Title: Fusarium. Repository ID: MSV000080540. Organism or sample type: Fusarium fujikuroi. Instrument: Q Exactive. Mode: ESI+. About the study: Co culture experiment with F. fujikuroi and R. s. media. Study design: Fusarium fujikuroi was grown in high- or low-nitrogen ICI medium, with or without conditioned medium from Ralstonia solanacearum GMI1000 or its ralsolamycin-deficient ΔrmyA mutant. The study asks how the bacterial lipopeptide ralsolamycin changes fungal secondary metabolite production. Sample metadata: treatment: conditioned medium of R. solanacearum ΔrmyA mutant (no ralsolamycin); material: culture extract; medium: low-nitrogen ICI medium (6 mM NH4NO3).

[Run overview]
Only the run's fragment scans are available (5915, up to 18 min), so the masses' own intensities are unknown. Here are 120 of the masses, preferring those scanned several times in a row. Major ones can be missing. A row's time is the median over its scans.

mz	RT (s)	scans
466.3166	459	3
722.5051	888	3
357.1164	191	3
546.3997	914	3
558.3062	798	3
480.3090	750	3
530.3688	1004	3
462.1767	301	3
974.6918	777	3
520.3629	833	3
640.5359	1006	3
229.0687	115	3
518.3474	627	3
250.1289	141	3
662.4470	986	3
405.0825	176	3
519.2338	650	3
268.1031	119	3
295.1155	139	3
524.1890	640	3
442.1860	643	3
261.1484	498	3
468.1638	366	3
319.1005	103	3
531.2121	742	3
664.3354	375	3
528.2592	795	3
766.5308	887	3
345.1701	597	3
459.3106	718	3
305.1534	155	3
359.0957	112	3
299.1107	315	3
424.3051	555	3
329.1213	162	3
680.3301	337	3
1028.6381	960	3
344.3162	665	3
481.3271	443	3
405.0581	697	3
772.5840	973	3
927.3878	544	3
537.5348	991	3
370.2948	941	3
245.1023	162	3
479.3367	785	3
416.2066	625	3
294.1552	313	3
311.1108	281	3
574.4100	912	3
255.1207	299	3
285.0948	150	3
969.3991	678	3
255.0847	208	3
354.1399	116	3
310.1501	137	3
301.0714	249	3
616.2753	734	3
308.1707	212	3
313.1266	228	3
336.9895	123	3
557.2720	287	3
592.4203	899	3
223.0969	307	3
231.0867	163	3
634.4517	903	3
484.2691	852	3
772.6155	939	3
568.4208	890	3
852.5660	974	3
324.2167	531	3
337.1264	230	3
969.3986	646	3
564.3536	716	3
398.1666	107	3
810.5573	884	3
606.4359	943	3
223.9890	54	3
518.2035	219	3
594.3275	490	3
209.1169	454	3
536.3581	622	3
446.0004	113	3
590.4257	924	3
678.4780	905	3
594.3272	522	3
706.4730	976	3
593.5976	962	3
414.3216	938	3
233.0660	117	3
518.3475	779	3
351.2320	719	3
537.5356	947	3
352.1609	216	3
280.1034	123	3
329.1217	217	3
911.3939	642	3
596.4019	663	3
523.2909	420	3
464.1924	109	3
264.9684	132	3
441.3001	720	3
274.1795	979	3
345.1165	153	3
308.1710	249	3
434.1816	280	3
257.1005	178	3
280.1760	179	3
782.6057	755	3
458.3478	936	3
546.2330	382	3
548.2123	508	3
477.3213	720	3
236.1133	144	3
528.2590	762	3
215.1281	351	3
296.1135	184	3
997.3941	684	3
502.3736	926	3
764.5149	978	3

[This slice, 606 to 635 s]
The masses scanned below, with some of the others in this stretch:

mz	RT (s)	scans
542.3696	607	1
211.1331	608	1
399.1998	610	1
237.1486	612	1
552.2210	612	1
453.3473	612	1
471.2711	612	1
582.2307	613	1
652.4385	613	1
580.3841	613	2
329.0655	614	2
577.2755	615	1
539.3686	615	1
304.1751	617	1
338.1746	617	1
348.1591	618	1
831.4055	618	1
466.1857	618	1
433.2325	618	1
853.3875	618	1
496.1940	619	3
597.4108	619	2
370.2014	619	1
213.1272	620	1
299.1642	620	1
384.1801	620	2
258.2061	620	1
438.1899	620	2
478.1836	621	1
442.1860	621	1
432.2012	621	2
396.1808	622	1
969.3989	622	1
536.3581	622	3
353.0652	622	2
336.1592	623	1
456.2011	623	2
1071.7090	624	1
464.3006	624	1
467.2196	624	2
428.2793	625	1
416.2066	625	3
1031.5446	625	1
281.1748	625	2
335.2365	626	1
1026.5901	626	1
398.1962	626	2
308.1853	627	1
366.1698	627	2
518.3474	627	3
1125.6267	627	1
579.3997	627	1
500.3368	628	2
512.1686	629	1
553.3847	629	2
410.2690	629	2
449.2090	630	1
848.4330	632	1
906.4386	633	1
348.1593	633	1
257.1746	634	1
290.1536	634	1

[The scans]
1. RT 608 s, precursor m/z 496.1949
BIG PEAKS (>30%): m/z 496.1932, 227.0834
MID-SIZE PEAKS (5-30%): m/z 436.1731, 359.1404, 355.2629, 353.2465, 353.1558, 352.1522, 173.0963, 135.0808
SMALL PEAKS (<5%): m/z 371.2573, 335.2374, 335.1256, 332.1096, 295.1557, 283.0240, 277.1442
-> Likely formula C25H31NO8 ([M+Na]+, ion C25H31NNaO8+). This scan alone may not settle the call. Estimated probability 0.85.
Peak formulas, by exact mass: 496.1932 = precursor | 436.1731 = C23H27NNaO6+ loss of C2H4O2 | 352.1522 = C19H23NNaO4+ | 277.1442 = C16H21O4+ | 173.0963 = C12H13O+ | 135.0808 = C9H11O+

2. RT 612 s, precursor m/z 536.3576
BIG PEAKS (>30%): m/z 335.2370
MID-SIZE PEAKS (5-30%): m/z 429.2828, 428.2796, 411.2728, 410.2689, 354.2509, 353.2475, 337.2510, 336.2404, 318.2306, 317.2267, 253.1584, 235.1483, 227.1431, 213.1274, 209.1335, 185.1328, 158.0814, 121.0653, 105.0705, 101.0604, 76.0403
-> Likely formula C30H49NO7 ([M+H]+, ion C30H50NO7+).

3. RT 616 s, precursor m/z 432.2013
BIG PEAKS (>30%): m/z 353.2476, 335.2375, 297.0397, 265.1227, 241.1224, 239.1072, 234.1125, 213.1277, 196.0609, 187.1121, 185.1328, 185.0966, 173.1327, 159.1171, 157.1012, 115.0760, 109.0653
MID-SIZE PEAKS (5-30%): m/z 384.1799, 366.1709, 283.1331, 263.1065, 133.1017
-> Likely calcium adduct ion: CaC18H33N4O4Na+. Estimated probability 0.55.

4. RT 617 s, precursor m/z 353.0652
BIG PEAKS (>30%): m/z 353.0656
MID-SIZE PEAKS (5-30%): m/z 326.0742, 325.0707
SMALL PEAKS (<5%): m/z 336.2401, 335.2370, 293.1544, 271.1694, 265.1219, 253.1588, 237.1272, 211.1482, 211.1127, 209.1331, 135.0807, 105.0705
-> Tentative formulas, best first: C19H13O7+ 0.17. Precursor loses CO to 325.0707. Fragments with one fitting formula: 105.0705 C8H9+.

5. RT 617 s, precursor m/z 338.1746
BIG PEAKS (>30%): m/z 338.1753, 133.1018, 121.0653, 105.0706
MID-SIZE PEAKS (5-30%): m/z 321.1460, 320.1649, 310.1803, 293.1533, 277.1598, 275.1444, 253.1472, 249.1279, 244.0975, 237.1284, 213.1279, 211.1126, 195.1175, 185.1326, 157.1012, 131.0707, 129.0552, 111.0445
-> Composition C21H24NO3+; not identified further. Estimated probability 0.99.
Peak formulas, by exact mass: 338.1753 = precursor | 320.1649 = C21H22NO2+ loss of H2O | 310.1803 = C20H24NO2+ loss of CO | 277.1598 = C20H21O+ loss of CH3NO2 | 275.1444 = C20H19O+ loss of CH5NO2 | 249.1279 = C18H17O+ loss of C3H7NO2 | 244.0975 = C14H14NO3+ loss of C7H10 | 237.1284 = C17H17O+ | 213.1279 = C15H17O+ | 211.1126 = C15H15O+ | 195.1175 = C15H15+ | 185.1326 = C14H17+ | 157.1012 = C12H13+ | 133.1018 = C10H13+ | 131.0707 = C6H11O3+ | 129.0552 = C6H9O3+ | 121.0653 = C8H9O+ | 111.0445 = C6H7O2+ | 105.0706 = C8H9+

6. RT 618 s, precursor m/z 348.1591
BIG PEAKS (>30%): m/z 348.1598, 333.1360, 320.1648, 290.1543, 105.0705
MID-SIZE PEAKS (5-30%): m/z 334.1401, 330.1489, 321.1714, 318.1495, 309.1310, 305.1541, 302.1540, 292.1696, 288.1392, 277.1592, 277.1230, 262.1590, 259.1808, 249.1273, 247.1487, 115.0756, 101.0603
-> Tentative composition C22H22NO3+. Estimated probability 0.65.
Peak formulas, by exact mass: 348.1598 = precursor | 333.1360 = C21H19NO3+• | 330.1489 = C22H20NO2+ loss of H2O | 320.1648 = C21H22NO2+ loss of CO | 318.1495 = C21H20NO2+ loss of CH2O | 305.1541 = C21H21O2+ loss of HNCO | 302.1540 = C21H20NO+ loss of CH2O2 | 292.1696 = C20H22NO+ loss of C2O2 | 290.1543 = C20H20NO+ loss of C2H2O2 | 288.1392 = C20H18NO+ loss of C2H4O2 | 277.1592 = C20H21O+ loss of C2HNO2 | 277.1230 = C19H17O2+ loss of C3H5NO | 262.1590 = C19H20N+ loss of C3H2O3 | 249.1273 = C18H17O+ loss of C4H5NO2 | 247.1487 = C19H19+ | 115.0756 = C6H11O2+ | 105.0705 = C8H9+ | 101.0603 = C5H9O2+

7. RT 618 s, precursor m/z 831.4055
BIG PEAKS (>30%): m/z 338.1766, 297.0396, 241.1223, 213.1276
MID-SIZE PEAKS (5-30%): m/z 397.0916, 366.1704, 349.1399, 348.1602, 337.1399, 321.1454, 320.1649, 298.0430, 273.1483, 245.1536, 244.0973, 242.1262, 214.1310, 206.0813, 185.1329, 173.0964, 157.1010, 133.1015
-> Likely formula C23H29NO6 ([2M+H]+, ion C46H59N2O12+). This ion alone may not settle the call. Estimated probability 0.71.
Peak formulas, by exact mass: 397.0916 = C21H17O8+ | 366.1704 = C22H24NO4+ | 349.1399 = C17H21N2O6+ | 348.1602 = C22H22NO3+ | 338.1766 = C21H24NO3+ | 337.1399 = C16H21N2O6+ | 321.1454 = C16H21N2O5+ | 320.1649 = C21H22NO2+ | 297.0396 = C16H9O6+ | 273.1483 = C17H21O3+ | 245.1536 = C16H21O2+ | 244.0973 = C14H14NO3+ | 241.1223 = C16H17O2+ | 213.1276 = C15H17O+ | 206.0813 = C11H12NO3+ | 185.1329 = C14H17+ | 173.0964 = C12H13O+ | 157.1010 = C12H13+ | 133.1015 = C10H13+

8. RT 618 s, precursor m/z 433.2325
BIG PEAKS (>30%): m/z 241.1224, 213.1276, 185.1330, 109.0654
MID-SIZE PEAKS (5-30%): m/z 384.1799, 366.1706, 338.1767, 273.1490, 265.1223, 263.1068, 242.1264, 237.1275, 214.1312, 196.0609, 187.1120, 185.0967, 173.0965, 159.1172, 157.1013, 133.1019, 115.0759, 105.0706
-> Elutes with scan 7, and together they fit one molecule, C23H29NO6, as [2M+H]+ there and [M+NH4]+ here. So this ion is probably C23H33N2O6+.
Peak formulas, by exact mass: 366.1706 = C22H24NO4+ | 338.1767 = C21H24NO3+ | 273.1490 = C17H21O3+ | 241.1224 = C16H17O2+ | 237.1275 = C17H17O+ | 213.1276 = C15H17O+ | 196.0609 = C9H10NO4+ | 187.1120 = C13H15O+ | 185.1330 = C14H17+ | 185.0967 = C13H13O+ | 173.0965 = C12H13O+ | 159.1172 = C12H15+ | 157.1013 = C12H13+ | 133.1019 = C10H13+ | 115.0759 = C6H11O2+ | 109.0654 = C7H9O+ | 105.0706 = C8H9+

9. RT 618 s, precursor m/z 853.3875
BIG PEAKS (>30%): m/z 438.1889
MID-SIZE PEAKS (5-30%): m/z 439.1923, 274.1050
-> Elutes with scan 7, and together they fit one molecule, C23H29NO6, as [2M+H]+ there and [2M+Na]+ here. That would make the ion C46H58N2NaO12+.
Peak formulas, by exact mass: 438.1889 = C23H29NNaO6+ | 274.1050 = C13H17NNaO4+

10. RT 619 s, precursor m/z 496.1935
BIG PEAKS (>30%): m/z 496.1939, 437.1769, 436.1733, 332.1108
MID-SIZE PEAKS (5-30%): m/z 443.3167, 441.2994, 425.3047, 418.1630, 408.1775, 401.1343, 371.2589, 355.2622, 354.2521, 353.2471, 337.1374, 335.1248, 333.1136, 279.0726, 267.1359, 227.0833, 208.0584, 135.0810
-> Likely formula C25H31NO8 ([M+Na]+, ion C25H31NNaO8+). Estimated probability 0.96.
Peak formulas, by exact mass: 496.1939 = precursor | 436.1733 = C23H27NNaO6+ loss of C2H4O2 | 418.1630 = C23H25NNaO5+ loss of C2H6O3 | 332.1108 = C15H19NNaO6+ | 267.1359 = C16H20NaO2+ | 208.0584 = C8H11NNaO4+ | 135.0810 = C9H11O+

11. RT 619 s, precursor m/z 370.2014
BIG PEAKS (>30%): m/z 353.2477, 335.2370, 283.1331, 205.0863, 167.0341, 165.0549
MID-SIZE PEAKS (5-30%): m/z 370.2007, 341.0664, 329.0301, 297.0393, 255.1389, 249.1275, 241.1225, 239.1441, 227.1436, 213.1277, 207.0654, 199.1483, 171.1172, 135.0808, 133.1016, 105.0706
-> Tentative composition C22H28NO4+. Estimated probability 0.60.
Peak formulas, by exact mass: 370.2007 = precursor | 283.1331 = C18H19O3+ loss of C4H9NO | 255.1389 = C17H19O2+ | 249.1275 = C18H17O+ | 241.1225 = C16H17O2+ | 239.1441 = C17H19O+ | 227.1436 = C16H19O+ | 213.1277 = C15H17O+ | 207.0654 = C11H11O4+ | 205.0863 = C12H13O3+ | 199.1483 = C15H19+ | 171.1172 = C13H15+ | 167.0341 = C8H7O4+ | 165.0549 = C9H9O3+ | 135.0808 = C9H11O+ | 133.1016 = C10H13+ | 105.0706 = C8H9+

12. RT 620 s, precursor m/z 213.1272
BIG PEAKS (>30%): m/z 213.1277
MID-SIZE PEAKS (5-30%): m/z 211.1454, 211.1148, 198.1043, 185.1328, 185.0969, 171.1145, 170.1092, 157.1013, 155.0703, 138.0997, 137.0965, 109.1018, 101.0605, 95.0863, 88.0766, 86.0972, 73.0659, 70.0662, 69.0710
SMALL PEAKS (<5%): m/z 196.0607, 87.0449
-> Precursor loses CO to 185.1328, C2H4 to 185.0969. Fragments with one fitting formula: 157.1013 C12H13+, 137.0965 C9H13O+, 109.1018 C8H13+, 95.0863 C7H11+.

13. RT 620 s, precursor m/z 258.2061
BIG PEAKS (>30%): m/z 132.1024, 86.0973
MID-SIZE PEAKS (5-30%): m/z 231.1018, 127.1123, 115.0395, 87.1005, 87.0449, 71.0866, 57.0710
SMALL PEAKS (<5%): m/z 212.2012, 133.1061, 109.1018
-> [M+H]+ of Leu-C8:0 (C14H27NO3); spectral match. CCCCCCCC(=O)NC(CC(C)C)C(=O)O No standard was run, so an isomer is possible.
Peak formulas, by exact mass: 212.2012 = C13H26NO+ loss of CH2O2 | 132.1024 = C6H14NO2+ | 127.1123 = C8H15O+ | 109.1018 = C8H13+ | 86.0973 = C5H12N+ | 57.0710 = C4H9+

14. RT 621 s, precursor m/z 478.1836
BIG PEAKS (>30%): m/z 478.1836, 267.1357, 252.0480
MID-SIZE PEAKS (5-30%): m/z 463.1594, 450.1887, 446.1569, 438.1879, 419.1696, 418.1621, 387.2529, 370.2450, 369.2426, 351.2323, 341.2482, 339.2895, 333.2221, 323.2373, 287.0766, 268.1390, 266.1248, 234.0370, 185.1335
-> Composition C25H29NNaO7+; not identified further. This ion alone may not settle the call. Estimated probability 0.92.
Peak formulas, by exact mass: 478.1836 = precursor | 450.1887 = C24H29NNaO6+ loss of CO | 287.0766 = C13H14NNaO5+• | 267.1357 = C16H20NaO2+ | 266.1248 = C10H20NO7+ | 252.0480 = C9H11NNaO6+ | 185.1335 = C14H17+

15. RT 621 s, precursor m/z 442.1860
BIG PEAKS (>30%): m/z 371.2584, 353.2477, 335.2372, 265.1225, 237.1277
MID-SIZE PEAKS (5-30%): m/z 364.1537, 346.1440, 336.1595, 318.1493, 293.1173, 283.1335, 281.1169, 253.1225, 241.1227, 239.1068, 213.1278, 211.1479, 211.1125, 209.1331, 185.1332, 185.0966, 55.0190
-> Composition C24H28NO7+; not identified further. Estimated probability 0.94.
Peak formulas, by exact mass: 364.1537 = C19H24O7+• | 346.1440 = C22H20NO3+ | 336.1595 = C21H22NO3+ | 318.1493 = C21H20NO2+ | 293.1173 = C19H17O3+ | 283.1335 = C18H19O3+ | 265.1225 = C18H17O2+ | 253.1225 = C17H17O2+ | 241.1227 = C16H17O2+ | 239.1068 = C16H15O2+ | 237.1277 = C17H17O+ | 213.1278 = C15H17O+ | 211.1125 = C15H15O+ | 209.1331 = C16H17+ | 185.1332 = C14H17+ | 185.0966 = C13H13O+ | 55.0190 = C3H3O+

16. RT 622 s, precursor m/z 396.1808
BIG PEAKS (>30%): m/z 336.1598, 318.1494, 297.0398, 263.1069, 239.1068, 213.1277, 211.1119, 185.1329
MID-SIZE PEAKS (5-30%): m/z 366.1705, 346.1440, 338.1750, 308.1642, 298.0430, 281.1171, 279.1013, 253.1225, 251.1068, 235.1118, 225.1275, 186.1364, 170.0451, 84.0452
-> Likely formula C23H25NO5 ([M+H]+, ion C23H26NO5+). Estimated probability 0.80.
Peak formulas, by exact mass: 366.1705 = C22H24NO4+ loss of CH2O | 346.1440 = C22H20NO3+ | 338.1750 = C21H24NO3+ loss of C2H2O2 | 336.1598 = C21H22NO3+ loss of C2H4O2 | 318.1494 = C21H20NO2+ loss of C2H6O3 | 281.1171 = C18H17O3+ | 263.1069 = C18H15O2+ | 253.1225 = C17H17O2+ | 251.1068 = C17H15O2+ | 239.1068 = C16H15O2+ | 235.1118 = C17H15O+ | 225.1275 = C16H17O+ | 213.1277 = C15H17O+ | 211.1119 = C15H15O+ | 185.1329 = C14H17+ | 170.0451 = C7H8NO4+ | 84.0452 = C4H6NO+

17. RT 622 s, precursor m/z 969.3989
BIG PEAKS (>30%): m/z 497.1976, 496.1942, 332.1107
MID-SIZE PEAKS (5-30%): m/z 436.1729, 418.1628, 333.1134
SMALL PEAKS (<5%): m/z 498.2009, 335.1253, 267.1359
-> Tentative composition C50H62N2NaO16+. Estimated probability 0.85.
Peak formulas, by exact mass: 418.1628 = C23H25NNaO5+ | 332.1107 = C15H19NNaO6+

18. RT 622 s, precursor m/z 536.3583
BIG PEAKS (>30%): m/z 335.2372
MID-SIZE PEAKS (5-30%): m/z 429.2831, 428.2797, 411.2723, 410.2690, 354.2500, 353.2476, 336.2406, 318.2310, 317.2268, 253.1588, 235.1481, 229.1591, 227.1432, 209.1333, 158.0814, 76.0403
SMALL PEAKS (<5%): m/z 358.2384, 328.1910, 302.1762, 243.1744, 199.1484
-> Likely formula C30H49NO7 ([M+H]+, ion C30H50NO7+). Some main peaks are unassigned, so the spectrum may be mixed.

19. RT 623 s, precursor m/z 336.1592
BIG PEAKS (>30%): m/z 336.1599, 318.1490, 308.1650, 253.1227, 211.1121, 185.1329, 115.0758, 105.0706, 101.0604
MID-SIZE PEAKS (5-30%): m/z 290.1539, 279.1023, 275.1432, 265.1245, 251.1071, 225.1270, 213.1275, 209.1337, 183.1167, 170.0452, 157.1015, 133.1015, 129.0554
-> Composition C21H22NO3+; not identified further. Estimated probability 0.98.
Peak formulas, by exact mass: 336.1599 = precursor | 318.1490 = C21H20NO2+ loss of H2O | 308.1650 = C20H22NO2+ loss of CO | 290.1539 = C20H20NO+ loss of CH2O2 | 279.1023 = C18H15O3+ loss of C3H7N | 275.1432 = C20H19O+ loss of CH3NO2 | 265.1245 = C18H17O2+ loss of C3H5NO | 253.1227 = C17H17O2+ loss of C4H5NO | 251.1071 = C17H15O2+ loss of C4H7NO | 213.1275 = C15H17O+ | 211.1121 = C15H15O+ | 209.1337 = C16H17+ | 185.1329 = C14H17+ | 183.1167 = C14H15+ | 157.1015 = C12H13+ | 133.1015 = C10H13+ | 129.0554 = C6H9O3+ | 115.0758 = C6H11O2+ | 105.0706 = C8H9+ | 101.0604 = C5H9O2+

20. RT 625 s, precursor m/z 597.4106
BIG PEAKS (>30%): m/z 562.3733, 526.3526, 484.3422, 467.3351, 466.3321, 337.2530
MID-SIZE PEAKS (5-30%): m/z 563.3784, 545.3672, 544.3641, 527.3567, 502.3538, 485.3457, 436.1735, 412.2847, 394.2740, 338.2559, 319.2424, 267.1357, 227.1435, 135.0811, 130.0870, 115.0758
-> Likely formula C32H53NO8 ([M+NH4]+, ion C32H57N2O8+). Estimated probability 0.93. Likely class: Steroids and steroid derivatives.
Peak formulas, by exact mass: 544.3641 = C32H50NO6+ loss of 2 H2O + NH3 | 502.3538 = C30H48NO5+ | 484.3422 = C30H46NO4+ | 466.3321 = C30H44NO3+ | 412.2847 = C23H40O6+• | 394.2740 = C23H38O5+• | 319.2424 = C24H31+ | 267.1357 = C13H19N2O4+ | 227.1435 = C16H19O+ | 135.0811 = C9H11O+ | 130.0870 = C6H12NO2+ | 115.0758 = C6H11O2+

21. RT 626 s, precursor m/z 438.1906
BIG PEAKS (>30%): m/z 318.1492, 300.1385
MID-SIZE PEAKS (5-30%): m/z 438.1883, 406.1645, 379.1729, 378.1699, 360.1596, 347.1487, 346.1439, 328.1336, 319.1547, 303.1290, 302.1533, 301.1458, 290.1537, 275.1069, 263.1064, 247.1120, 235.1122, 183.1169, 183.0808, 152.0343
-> Likely formula C25H27NO6 ([M+H]+, ion C25H28NO6+). Estimated probability 0.93.
Peak formulas, by exact mass: 438.1883 = precursor | 378.1699 = C23H24NO4+ loss of C2H4O2 | 360.1596 = C23H22NO3+ loss of C2H6O3 | 346.1439 = C22H20NO3+ loss of C3H8O3 | 328.1336 = C22H18NO2+ | 318.1492 = C21H20NO2+ | 302.1533 = C18H22O4+• | 301.1458 = C18H21O4+ | 300.1385 = C21H18NO+ | 275.1069 = C19H15O2+ | 247.1120 = C18H15O+ | 235.1122 = C17H15O+ | 183.1169 = C14H15+ | 183.0808 = C13H11O+ | 152.0343 = C7H6NO3+

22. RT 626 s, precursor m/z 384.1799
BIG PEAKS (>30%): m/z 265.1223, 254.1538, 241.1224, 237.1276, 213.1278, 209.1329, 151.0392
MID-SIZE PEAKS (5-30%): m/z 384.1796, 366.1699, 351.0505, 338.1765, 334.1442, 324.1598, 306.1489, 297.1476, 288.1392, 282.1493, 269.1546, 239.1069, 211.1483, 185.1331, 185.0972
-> Composition C22H26NO5+; not identified further. Estimated probability 1.00.
Peak formulas, by exact mass: 384.1796 = precursor | 366.1699 = C22H24NO4+ loss of H2O | 338.1765 = C21H24NO3+ loss of CH2O2 | 334.1442 = C21H20NO3+ | 324.1598 = C20H22NO3+ loss of C2H4O2 | 306.1489 = C20H20NO2+ loss of C2H6O3 | 288.1392 = C20H18NO+ | 282.1493 = C18H20NO2+ | 269.1546 = C18H21O2+ | 265.1223 = C18H17O2+ | 254.1538 = C17H20NO+ | 241.1224 = C16H17O2+ | 239.1069 = C16H15O2+ | 237.1276 = C17H17O+ | 213.1278 = C15H17O+ | 211.1483 = C16H19+ | 209.1329 = C16H17+ | 185.1331 = C14H17+ | 185.0972 = C13H13O+ | 151.0392 = C8H7O3+

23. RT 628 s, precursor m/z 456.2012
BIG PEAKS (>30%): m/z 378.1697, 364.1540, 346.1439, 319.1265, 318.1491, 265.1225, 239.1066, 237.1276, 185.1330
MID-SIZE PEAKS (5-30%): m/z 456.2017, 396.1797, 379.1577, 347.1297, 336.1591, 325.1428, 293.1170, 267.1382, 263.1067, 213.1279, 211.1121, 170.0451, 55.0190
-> Likely formula C25H29NO7 ([M+H]+, ion C25H30NO7+). Estimated probability 0.81.
Peak formulas, by exact mass: 456.2017 = precursor | 378.1697 = C23H24NO4+ loss of C2H6O3 | 364.1540 = C19H24O7+• | 347.1297 = C22H19O4+ | 346.1439 = C22H20NO3+ | 336.1591 = C18H24O6+• | 318.1491 = C21H20NO2+ | 293.1170 = C19H17O3+ | 267.1382 = C18H19O2+ | 265.1225 = C18H17O2+ | 263.1067 = C18H15O2+ | 239.1066 = C16H15O2+ | 237.1276 = C17H17O+ | 213.1279 = C15H17O+ | 211.1121 = C15H15O+ | 185.1330 = C14H17+ | 170.0451 = C7H8NO4+ | 55.0190 = C3H3O+

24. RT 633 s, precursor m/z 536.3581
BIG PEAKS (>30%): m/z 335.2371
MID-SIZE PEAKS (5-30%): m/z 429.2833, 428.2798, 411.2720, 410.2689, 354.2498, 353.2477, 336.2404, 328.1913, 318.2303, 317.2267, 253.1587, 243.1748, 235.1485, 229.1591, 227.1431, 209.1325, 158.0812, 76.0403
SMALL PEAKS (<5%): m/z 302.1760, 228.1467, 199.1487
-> Likely formula C30H49NO7 ([M+H]+, ion C30H50NO7+). Some main peaks are unassigned, so the spectrum may be mixed.

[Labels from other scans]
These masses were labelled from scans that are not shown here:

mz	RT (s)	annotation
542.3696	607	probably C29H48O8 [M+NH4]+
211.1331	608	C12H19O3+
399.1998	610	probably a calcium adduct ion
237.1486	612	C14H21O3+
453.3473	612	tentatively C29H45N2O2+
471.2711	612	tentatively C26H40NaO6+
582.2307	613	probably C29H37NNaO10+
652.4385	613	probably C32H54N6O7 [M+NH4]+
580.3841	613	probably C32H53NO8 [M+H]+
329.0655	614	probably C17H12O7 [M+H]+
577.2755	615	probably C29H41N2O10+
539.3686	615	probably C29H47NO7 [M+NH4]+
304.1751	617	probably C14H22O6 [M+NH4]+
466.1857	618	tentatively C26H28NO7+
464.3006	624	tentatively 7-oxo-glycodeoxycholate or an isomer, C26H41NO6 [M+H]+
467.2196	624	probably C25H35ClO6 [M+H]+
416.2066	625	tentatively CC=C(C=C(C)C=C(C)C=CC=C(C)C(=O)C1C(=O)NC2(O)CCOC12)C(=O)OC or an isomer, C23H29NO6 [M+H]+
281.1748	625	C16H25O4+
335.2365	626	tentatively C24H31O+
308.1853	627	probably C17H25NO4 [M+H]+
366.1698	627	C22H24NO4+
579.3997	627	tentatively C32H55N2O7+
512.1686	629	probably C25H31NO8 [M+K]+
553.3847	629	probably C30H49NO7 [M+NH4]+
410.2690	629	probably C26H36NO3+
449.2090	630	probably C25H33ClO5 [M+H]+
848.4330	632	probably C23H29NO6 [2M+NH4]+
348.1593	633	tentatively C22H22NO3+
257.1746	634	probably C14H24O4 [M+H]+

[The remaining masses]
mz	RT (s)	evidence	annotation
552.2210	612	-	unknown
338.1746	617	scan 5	C21H24NO3+
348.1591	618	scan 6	tentatively C22H22NO3+
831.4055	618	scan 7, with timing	probably [2M+H]+ of the molecule that gives 433.2325 (C23H29NO6)
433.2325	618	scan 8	probably C23H29NO6 [M+NH4]+
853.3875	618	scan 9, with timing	probably [2M+Na]+ of the molecule that gives 433.2325 (C23H29NO6)
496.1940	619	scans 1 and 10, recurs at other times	probably C25H31NO8 [M+Na]+ (perhaps background, or a peak's tail)
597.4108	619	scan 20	probably C32H53NO8 [M+NH4]+
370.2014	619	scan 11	tentatively C22H28NO4+
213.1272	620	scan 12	unknown
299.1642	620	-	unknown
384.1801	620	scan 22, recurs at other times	C22H26NO5+ (perhaps background, or a peak's tail)
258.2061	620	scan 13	putatively Leu-C8:0 or an isomer, C14H27NO3 [M+H]+
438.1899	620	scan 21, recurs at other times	probably C25H27NO6 [M+H]+ (perhaps background, or a peak's tail)
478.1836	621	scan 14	probably C25H29NNaO7+
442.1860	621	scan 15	C24H28NO7+
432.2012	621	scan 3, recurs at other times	probably a calcium adduct ion (perhaps background, or a peak's tail)
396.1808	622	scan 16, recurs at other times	probably C23H25NO5 [M+H]+ (perhaps background, or a peak's tail)
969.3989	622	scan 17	tentatively C50H62N2NaO16+
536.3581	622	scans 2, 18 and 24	probably C30H49NO7 [M+H]+
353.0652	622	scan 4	unknown
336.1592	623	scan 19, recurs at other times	C21H22NO3+ (perhaps background, or a peak's tail)
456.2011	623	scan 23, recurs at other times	probably C25H29NO7 [M+H]+ (perhaps background, or a peak's tail)
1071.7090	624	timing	probably [2M+H]+ of the molecule that gives 536.3581 (C30H49NO7)
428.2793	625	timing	probably [M+H-2H2O]+ of the molecule that gives 464.3006 (tentatively 7-oxo-glycodeoxycholate or an isomer)
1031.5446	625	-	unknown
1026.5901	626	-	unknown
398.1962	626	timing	probably [M+H-H2O]+ of the molecule that gives 416.2066 (C23H29NO6)
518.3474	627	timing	probably [M+H-H2O]+ of the molecule that gives 536.3581 (C30H49NO7)
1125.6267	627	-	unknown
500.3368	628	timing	probably [M+H-2H2O]+ of the molecule that gives 553.3847 (C30H49NO7)
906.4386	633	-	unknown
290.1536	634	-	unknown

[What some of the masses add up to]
- At 618 s, 3 masses probably come from one molecule, C23H29NO6: 433.2325 [M+NH4]+, 831.4055 [2M+H]+ and 853.3875 [2M+Na]+.
- At 622 s, 3 masses probably come from one molecule, C30H49NO7: 536.3581 [M+H]+, 518.3474 [M+H-H2O]+ and 1071.7090 [2M+H]+.
- At 624 s, 2 masses probably come from one molecule, tentatively 7-oxo-glycodeoxycholate or an isomer (C26H41NO6): 464.3006 [M+H]+ and 428.2793 [M+H-2H2O]+.
- At 625 s, 2 masses probably come from one molecule, tentatively CC=C(C=C(C)C=C(C)C=CC=C(C)C(=O)C1C(=O)NC2(O)CCOC12)C(=O)OC or an isomer (C23H29NO6): 416.2066 [M+H]+ and 398.1962 [M+H-H2O]+.
- At 629 s, 2 masses probably come from one molecule, C30H49NO7: 553.3847 [M+NH4]+ and 500.3368 [M+H-2H2O]+.